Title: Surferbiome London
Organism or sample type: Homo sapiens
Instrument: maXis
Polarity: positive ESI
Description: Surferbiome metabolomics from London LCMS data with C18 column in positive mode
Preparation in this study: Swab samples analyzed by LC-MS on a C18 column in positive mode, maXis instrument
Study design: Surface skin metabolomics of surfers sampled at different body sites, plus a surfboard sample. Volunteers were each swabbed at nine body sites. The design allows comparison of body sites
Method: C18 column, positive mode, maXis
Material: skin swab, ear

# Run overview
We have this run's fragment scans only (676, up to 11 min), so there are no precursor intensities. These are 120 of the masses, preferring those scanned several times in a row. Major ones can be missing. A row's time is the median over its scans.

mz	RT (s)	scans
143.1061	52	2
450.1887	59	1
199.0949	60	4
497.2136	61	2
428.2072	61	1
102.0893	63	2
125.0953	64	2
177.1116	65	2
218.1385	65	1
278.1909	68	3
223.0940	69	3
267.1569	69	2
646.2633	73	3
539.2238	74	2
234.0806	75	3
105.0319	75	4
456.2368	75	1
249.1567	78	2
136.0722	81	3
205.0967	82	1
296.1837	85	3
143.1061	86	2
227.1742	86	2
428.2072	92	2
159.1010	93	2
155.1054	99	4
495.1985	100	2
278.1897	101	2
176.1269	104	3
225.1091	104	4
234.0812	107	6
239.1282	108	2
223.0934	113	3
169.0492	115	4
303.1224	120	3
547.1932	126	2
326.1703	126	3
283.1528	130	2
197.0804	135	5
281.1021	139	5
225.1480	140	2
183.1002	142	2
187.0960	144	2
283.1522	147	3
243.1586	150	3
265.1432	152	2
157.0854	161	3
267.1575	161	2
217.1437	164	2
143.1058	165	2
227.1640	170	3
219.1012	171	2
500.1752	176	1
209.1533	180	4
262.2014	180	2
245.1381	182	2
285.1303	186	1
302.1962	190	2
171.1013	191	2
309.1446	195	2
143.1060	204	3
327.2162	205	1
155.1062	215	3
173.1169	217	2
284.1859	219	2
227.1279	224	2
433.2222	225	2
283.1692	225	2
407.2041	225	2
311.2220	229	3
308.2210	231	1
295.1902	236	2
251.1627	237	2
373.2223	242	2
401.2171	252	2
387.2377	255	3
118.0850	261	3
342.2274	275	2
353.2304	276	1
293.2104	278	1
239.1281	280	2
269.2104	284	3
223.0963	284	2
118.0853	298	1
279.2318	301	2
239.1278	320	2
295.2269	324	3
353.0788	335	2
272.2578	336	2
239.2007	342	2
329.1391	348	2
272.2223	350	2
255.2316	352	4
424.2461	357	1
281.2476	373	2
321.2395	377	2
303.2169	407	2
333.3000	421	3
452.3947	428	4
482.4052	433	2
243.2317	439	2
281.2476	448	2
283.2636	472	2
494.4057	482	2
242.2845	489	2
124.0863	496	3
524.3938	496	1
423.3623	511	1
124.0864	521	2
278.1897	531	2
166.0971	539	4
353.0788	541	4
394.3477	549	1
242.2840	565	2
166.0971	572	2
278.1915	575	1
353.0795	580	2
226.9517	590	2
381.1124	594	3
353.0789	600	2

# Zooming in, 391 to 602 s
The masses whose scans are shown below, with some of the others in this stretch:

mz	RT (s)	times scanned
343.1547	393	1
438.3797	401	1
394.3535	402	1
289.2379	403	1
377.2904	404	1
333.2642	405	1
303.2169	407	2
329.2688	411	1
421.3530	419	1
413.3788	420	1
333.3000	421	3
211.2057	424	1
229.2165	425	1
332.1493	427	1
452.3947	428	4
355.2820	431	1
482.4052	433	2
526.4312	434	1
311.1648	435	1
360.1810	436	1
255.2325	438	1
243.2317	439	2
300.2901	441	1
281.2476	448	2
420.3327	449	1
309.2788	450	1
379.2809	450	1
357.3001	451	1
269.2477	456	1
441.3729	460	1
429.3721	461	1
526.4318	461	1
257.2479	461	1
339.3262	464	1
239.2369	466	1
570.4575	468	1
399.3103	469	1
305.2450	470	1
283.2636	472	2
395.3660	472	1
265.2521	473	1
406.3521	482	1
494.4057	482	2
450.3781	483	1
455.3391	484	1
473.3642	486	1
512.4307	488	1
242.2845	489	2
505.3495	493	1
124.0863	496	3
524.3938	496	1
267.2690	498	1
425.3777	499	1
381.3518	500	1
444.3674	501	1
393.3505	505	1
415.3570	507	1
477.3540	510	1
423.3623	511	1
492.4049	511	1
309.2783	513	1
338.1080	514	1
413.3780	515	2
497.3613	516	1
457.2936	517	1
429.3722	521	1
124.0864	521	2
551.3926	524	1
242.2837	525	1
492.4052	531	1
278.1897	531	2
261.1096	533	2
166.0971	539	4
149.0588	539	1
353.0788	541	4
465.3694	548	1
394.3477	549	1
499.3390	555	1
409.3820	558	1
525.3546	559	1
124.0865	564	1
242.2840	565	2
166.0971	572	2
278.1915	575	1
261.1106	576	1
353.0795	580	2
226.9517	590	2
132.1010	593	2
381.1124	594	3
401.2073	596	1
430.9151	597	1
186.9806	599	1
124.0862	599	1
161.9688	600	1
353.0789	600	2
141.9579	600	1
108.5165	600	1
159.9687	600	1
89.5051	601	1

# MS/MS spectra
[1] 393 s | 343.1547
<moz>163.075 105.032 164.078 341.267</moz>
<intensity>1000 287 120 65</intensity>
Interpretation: Likely Di(propylene glycol) dibenzoate, CC(COCC(C)OC(=O)c1ccccc1)OC(=O)c1ccccc1 or a close isomer (C20H22O5, [M+H]+). Estimated probability 0.84. Likely class: Benzene and substituted derivatives.
Possible structures for C20H22O5 [M+H]+ (probability): 43% Di(propylene glycol) dibenzoate, CC(COCC(C)OC(=O)c1ccccc1)OC(=O)c1ccccc1; 11% 2-(2-benzoyloxypropoxy)propyl benzoate, CC(COC(=O)c1ccccc1)OCC(C)OC(=O)c1ccccc1; 10% 3-(3-benzoyloxypropoxy)propyl benzoate, O=C(OCCCOCCCOC(=O)c1ccccc1)c1ccccc1; 9% 2-(1-benzoyloxypropan-2-yloxy)propyl benzoate, CC(COC(=O)c1ccccc1)OC(C)COC(=O)c1ccccc1; 27% not listed
Annotated peaks: 163.075 = C10H11O2+; 105.032 = C7H5O+

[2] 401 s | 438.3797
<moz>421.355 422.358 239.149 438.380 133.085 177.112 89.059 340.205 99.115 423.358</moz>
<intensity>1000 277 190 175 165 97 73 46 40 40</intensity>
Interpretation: Composition C23H52NO6+; not identified further. Another ion of the same compound would help confirm this.

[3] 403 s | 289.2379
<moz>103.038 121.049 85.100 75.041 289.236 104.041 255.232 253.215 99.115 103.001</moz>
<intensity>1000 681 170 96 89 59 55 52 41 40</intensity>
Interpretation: C16H33O4+; most likely C16H32O4 as [M+H]+. No structure assigned. Estimated probability 0.87.
Annotated peaks: 289.236 = C16H33O4+ (precursor); 253.215 = C16H29O2+ (2 H2O lost); 121.049 = C4H9O4+; 103.038 = C4H7O3+; 85.100 = C6H13+

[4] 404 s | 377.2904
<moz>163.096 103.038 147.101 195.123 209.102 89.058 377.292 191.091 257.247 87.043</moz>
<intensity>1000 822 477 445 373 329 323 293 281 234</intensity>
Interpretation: C20H41O6+; most likely C20H40O6 as [M+H]+. No structure assigned. Estimated probability 0.90.
Possible structures for C20H40O6 [M+H]+ (probability): 12% 2-[2-[2-(2-dodecoxyethoxy)ethoxy]ethoxy]acetic acid, CCCCCCCCCCCCOCCOCCOCCOCC(=O)O; 88% not listed
Annotated peaks: 377.292 = C20H41O6+ (precursor); 257.247 = C16H33O2+; 209.102 = C8H17O6+; 191.091 = C8H15O5+; 163.096 = C7H15O4+; 147.101 = C7H15O3+; 103.038 = C4H7O3+

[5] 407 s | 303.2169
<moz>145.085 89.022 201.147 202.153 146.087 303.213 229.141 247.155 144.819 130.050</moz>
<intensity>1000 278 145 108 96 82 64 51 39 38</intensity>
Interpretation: Ion formula probably C16H31O5+. This scan alone may not settle the call. Estimated probability 0.80.
Annotated peaks: 303.213 = C16H31O5+ (precursor); 201.147 = C11H21O3+; 145.085 = C7H13O3+; 89.022 = C3H5O3+

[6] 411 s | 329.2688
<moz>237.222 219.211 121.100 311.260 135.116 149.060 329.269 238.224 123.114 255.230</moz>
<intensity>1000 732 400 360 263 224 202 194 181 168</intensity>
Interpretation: Ion formula probably C19H37O4+. This scan alone may not settle the call.

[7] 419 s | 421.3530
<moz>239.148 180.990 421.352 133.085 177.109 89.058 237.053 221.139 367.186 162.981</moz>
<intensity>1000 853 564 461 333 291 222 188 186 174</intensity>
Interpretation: C23H49O6+; most likely C23H48O6 as [M+H]+. No structure assigned. Much of the strong signal is not assigned to this ion.

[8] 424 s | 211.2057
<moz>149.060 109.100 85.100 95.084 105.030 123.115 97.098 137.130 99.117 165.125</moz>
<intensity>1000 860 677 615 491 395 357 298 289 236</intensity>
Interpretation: Fragments with one fitting formula: 109.100 C8H13+, 99.117 C7H15+, 95.084 C7H11+.

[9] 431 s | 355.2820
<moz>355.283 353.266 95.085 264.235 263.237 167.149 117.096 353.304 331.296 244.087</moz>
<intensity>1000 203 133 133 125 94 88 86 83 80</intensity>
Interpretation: Ion formula probably C19H40NaO4+. Another ion of the same compound would help confirm this.

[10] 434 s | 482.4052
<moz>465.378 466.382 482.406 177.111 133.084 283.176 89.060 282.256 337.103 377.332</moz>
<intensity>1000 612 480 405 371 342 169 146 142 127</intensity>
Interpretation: Composition C25H56NO7+; not identified further. This scan alone may not settle the call.

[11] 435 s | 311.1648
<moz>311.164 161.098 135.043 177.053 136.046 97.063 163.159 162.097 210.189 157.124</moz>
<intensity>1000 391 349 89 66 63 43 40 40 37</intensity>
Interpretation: Composition C20H23O3+; not identified further.

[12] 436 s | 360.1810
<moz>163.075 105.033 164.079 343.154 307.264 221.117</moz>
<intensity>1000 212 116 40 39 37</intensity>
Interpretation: Likely Di(propylene glycol) dibenzoate, CC(COCC(C)OC(=O)c1ccccc1)OC(=O)c1ccccc1 or a close isomer (C20H22O5, [M+NH4]+). Estimated probability 0.79. Likely class: Benzene and substituted derivatives.
Possible structures for C20H22O5 [M+NH4]+ (probability): 44% Di(propylene glycol) dibenzoate, CC(COCC(C)OC(=O)c1ccccc1)OC(=O)c1ccccc1; 14% 2-(2-benzoyloxypropoxy)propyl benzoate, CC(COC(=O)c1ccccc1)OCC(C)OC(=O)c1ccccc1; 6% 2-(1-benzoyloxypropan-2-yloxy)propyl benzoate, CC(COC(=O)c1ccccc1)OC(C)COC(=O)c1ccccc1; 4% 3-(3-benzoyloxypropoxy)propyl benzoate, O=C(OCCCOCCCOC(=O)c1ccccc1)c1ccccc1; 32% not listed
Annotated peaks: 343.154 = C20H23O5+ (NH3 lost); 163.075 = C10H11O2+; 105.033 = C7H5O+

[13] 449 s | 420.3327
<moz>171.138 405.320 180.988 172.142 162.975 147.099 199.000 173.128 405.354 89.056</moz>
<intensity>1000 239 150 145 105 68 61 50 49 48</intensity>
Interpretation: Ion formula probably C22H46NO6+. Estimated probability 0.57.
Annotated peaks: 171.138 = C10H19O2+

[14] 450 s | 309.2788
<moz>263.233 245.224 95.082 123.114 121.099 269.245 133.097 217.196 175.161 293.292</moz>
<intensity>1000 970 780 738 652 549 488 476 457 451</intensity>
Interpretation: Ion formula probably C20H37O2+. Much of the strong signal is not assigned to this ion.

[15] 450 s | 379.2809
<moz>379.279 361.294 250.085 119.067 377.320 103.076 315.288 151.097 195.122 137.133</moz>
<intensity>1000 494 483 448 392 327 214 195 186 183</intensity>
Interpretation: Composition C21H40NaO4+; not identified further. Another ion of the same compound would help confirm this. Much of the strong signal is not assigned to this ion.

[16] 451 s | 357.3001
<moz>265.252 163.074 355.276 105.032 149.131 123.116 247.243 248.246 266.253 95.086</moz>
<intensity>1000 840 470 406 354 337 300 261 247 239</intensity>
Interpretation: C21H41O4+; most likely C21H40O4 as [M+H]+. No structure assigned.

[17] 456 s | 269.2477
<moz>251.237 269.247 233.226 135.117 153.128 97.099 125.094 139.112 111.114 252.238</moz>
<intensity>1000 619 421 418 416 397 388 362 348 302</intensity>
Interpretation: A weak lead: FA 17:1, C17H32O2, [M+H]+. Much of the strong signal is not assigned to this ion.

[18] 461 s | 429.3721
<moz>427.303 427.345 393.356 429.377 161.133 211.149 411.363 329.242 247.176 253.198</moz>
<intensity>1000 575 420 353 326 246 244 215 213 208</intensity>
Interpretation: Ion formula probably C29H49O2+. Much of the strong signal is not assigned to this ion.

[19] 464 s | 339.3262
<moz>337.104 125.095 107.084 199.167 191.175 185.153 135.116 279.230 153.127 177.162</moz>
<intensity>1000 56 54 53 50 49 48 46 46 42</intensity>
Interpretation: Ion formula probably C22H43O2+. Much of the strong signal is not assigned to this ion.

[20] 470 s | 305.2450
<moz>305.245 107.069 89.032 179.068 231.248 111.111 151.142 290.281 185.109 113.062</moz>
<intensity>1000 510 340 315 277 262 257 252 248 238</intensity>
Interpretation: Composition C18H34NaO2+; not identified further. Another ion of the same compound would help confirm this. Much of the strong signal is not assigned to this ion.

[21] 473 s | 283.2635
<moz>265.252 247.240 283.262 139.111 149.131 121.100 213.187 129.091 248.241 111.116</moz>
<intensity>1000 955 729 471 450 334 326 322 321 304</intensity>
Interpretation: Composition C18H35O2+; not identified further.

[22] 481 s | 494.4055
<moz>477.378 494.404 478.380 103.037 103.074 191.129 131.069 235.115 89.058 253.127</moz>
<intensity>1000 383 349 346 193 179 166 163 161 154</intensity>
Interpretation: Ion formula probably C26H56NO7+. The call may need more than this one scan. Estimated probability 0.51.
Annotated peaks: 494.404 = C26H56NO7+ (precursor); 477.378 = C26H53O7+ (NH3 lost); 253.127 = C10H21O7+; 191.129 = C12H17NO+•; 103.074 = C5H11O2+

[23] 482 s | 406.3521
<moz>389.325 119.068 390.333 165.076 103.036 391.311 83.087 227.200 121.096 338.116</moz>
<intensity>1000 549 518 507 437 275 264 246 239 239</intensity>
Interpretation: Fragments with one fitting formula: 121.096 C4H13N2O2+.

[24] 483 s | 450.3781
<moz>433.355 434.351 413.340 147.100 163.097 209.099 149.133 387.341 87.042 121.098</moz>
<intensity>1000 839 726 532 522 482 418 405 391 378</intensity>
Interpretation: Fragments with one fitting formula: 149.133 C11H17+.

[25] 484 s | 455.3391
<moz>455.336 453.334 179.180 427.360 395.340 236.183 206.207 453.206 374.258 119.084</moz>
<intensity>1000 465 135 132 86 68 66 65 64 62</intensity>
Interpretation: Unassigned.

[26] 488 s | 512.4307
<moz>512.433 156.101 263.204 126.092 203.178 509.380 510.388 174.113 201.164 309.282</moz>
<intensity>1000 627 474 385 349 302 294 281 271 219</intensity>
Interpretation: Fragments with one fitting formula: 174.113 C8H16NO3+.

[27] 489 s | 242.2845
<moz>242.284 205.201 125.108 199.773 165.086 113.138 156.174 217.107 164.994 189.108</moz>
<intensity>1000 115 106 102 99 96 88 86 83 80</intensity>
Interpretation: Ion formula probably C16H36N+.

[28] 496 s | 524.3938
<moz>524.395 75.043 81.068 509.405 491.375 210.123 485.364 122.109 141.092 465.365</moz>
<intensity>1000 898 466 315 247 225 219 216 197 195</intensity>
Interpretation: Fragments with one fitting formula: 75.043 C3H7O2+.

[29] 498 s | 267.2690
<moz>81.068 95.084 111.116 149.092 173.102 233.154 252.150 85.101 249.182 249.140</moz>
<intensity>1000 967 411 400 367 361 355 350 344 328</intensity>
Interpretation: Composition C18H35O+; not identified further. Much of the strong signal is not assigned to this ion.

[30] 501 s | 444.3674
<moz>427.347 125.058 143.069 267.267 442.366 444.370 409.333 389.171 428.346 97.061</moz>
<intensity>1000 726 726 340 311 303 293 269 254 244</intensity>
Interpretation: Not annotated.

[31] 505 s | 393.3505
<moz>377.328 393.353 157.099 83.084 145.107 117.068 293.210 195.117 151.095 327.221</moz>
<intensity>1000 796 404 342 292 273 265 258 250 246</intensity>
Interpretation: Not annotated.

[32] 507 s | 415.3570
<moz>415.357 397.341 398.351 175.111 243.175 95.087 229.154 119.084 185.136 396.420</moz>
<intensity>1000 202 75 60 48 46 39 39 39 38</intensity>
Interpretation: Ion formula probably C28H47O2+.

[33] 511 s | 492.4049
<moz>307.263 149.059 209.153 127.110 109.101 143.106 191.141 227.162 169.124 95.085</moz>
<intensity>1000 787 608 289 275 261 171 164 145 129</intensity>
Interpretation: Ion formula probably C30H54NO4+. Estimated probability 0.52.
Annotated peaks: 307.263 = C20H35O2+; 209.153 = C13H21O2+; 191.141 = C13H19O+; 149.059 = C9H9O2+; 143.106 = C8H15O2+; 109.101 = C8H13+; 95.085 = C7H11+

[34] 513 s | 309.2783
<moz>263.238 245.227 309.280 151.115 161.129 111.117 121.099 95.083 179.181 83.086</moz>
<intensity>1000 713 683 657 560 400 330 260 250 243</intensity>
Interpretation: Fragments with one fitting formula: 111.117 C8H15+, 83.086 C6H11+.

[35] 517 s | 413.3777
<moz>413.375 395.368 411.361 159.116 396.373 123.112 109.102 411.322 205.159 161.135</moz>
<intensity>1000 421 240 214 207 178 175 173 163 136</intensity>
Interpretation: Ion formula probably C29H49O+.

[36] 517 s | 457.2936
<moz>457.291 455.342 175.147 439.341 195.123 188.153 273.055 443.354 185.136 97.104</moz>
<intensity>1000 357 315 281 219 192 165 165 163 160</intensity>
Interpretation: Ion formula probably C26H42NaO5+. Another ion of the same compound would help confirm this.

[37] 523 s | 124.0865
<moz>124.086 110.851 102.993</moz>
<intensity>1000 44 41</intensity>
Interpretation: Ion formula probably C6H10N3+. This scan alone may not settle the call.

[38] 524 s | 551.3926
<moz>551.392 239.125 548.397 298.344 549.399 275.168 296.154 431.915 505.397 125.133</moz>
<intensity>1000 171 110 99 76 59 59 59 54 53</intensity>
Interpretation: Fragments with one fitting formula: 125.133 C9H17+.

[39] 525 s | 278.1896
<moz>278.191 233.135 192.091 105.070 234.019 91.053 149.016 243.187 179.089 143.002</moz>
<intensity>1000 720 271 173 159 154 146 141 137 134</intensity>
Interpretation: Ion formula probably C20H24N+. Much of the strong signal is not assigned to this ion.

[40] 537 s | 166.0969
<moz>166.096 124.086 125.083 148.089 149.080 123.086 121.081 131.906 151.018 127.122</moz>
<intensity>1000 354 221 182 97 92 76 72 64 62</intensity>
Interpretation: Ion formula probably C8H12N3O+. This scan alone may not settle the call.

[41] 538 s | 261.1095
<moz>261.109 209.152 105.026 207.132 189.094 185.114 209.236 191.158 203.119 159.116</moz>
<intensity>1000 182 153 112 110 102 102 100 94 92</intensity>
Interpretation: Fragments with one fitting formula: 159.116 C12H15+.

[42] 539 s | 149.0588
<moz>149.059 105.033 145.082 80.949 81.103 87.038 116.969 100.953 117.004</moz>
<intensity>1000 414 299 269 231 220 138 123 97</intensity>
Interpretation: Ion formula probably C9H9O2+. This scan alone may not settle the call.

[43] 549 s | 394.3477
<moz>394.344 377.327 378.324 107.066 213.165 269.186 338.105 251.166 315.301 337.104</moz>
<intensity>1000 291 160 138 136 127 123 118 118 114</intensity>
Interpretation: Not annotated.

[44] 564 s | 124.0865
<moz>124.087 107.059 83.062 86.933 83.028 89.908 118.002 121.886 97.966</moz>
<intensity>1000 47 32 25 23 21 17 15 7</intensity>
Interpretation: Composition C6H10N3+; not identified further. Possibly formed in the source.

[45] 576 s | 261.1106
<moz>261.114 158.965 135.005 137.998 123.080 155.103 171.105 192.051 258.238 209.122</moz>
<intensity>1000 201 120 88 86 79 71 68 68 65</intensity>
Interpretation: Fragments with one fitting formula: 123.080 C8H11O+.

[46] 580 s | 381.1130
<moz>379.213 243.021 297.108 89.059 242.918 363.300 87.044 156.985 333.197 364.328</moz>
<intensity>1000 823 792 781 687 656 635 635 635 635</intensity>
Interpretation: Fragments with one fitting formula: 89.059 C4H9O2+, 87.044 C4H7O2+. Possible markers: 89.059 (polyethylene glycol unit).

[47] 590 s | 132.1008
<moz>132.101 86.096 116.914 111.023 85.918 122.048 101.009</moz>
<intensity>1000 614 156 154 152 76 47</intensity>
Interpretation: Precursor loses CH2O2 to 86.096. Fragments with one fitting formula: 86.096 C5H12N+. Possible markers: 86.096 (leucine or isoleucine immonium).

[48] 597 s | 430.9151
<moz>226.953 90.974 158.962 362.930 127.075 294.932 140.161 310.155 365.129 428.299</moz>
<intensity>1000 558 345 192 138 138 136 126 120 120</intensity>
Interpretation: Likely salt cluster ion. This scan alone may not settle the call. Estimated probability 0.73.

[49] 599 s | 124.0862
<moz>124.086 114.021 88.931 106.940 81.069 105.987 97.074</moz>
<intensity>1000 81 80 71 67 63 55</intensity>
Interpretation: Ion formula probably C6H10N3+. Possibly formed in the source.

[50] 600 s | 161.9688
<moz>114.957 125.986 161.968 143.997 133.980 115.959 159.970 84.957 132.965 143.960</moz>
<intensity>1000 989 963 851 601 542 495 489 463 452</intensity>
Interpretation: Likely inorganic or metal-containing ion. Estimated probability 0.65.

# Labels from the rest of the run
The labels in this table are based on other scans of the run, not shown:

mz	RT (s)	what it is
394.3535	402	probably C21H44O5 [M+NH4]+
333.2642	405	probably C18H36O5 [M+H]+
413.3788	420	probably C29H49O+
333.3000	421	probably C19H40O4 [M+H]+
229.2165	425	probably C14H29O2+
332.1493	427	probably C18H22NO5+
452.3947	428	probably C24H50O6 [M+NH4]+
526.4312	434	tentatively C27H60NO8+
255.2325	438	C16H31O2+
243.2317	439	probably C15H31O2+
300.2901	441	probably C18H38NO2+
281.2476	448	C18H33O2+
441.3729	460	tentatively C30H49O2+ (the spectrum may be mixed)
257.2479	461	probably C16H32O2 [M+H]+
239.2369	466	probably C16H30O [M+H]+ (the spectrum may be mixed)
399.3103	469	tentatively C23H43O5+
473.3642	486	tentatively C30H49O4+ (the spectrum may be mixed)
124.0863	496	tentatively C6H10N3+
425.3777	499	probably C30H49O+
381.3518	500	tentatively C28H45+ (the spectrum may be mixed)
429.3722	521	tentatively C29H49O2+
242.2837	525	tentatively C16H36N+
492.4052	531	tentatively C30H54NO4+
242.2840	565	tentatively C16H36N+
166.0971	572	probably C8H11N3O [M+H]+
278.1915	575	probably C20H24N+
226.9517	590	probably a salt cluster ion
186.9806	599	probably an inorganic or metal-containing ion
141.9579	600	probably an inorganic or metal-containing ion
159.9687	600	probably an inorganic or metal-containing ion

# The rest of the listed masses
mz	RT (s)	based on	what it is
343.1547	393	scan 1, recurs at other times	likely Di(propylene glycol) dibenzoate or an isomer, C20H22O5 [M+H]+, usually a lab contaminant (perhaps background, or a peak's tail)
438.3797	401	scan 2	probably C23H52NO6+
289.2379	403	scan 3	probably C16H32O4 [M+H]+
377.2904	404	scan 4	probably C20H40O6 [M+H]+
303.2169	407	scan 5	tentatively C16H31O5+
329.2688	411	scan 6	tentatively C19H37O4+
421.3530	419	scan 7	probably C23H48O6 [M+H]+ (the spectrum may be mixed)
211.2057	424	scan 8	not assigned
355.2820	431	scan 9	tentatively C19H40NaO4+
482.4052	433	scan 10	probably C25H56NO7+
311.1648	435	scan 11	probably C20H23O3+
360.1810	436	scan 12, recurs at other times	likely Di(propylene glycol) dibenzoate or an isomer, C20H22O5 [M+NH4]+, usually a lab contaminant (perhaps background, or a peak's tail)
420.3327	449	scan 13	tentatively C22H46NO6+
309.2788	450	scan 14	tentatively C20H37O2+ (the spectrum may be mixed)
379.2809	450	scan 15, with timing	probably [M+Na]+ of the molecule that gives 357.3001 (C21H40O4)
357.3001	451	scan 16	probably C21H40O4 [M+H]+
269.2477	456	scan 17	tentatively FA 17:1, C17H32O2 [M+H]+ (the spectrum may be mixed)
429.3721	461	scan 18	tentatively C29H49O2+ (the spectrum may be mixed)
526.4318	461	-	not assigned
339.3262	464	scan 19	tentatively C22H43O2+ (the spectrum may be mixed)
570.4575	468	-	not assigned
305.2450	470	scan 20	probably C18H34NaO2+ (the spectrum may be mixed)
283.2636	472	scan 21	probably C18H35O2+
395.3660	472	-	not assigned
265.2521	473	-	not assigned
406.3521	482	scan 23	not assigned
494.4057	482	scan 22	tentatively C26H56NO7+
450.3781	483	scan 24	not assigned
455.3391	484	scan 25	not assigned
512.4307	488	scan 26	not assigned
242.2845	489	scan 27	tentatively C16H36N+
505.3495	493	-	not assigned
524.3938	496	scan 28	not assigned
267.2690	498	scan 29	probably C18H35O+ (the spectrum may be mixed)
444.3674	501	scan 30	not assigned
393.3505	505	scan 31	not assigned
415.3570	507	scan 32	tentatively C28H47O2+
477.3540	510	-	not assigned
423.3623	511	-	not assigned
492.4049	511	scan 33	tentatively C30H54NO4+
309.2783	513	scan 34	not assigned
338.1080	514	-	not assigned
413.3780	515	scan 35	tentatively C29H49O+
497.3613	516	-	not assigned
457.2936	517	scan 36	tentatively C26H42NaO5+
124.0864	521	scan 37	tentatively C6H10N3+
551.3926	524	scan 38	not assigned
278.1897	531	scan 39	tentatively C20H24N+ (the spectrum may be mixed)
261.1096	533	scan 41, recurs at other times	not assigned (perhaps background, or a peak's tail)
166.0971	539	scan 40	tentatively C8H12N3O+
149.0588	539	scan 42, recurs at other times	tentatively C9H9O2+ (perhaps background, or a peak's tail)
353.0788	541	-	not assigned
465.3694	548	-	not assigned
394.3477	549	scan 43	not assigned
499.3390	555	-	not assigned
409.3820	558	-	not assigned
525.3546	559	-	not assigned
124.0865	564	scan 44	probably C6H10N3+
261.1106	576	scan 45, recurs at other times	not assigned (perhaps background, or a peak's tail)
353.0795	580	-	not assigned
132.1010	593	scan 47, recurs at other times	not assigned (perhaps background, or a peak's tail)
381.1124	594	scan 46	not assigned
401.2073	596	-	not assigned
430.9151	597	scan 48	probably a salt cluster ion
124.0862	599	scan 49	tentatively C6H10N3+
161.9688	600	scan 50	probably an inorganic or metal-containing ion
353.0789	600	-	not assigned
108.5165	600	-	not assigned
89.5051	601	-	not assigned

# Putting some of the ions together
- At 451 s, 2 masses probably come from one molecule, C21H40O4: 357.3001 [M+H]+ and 379.2809 [M+Na]+.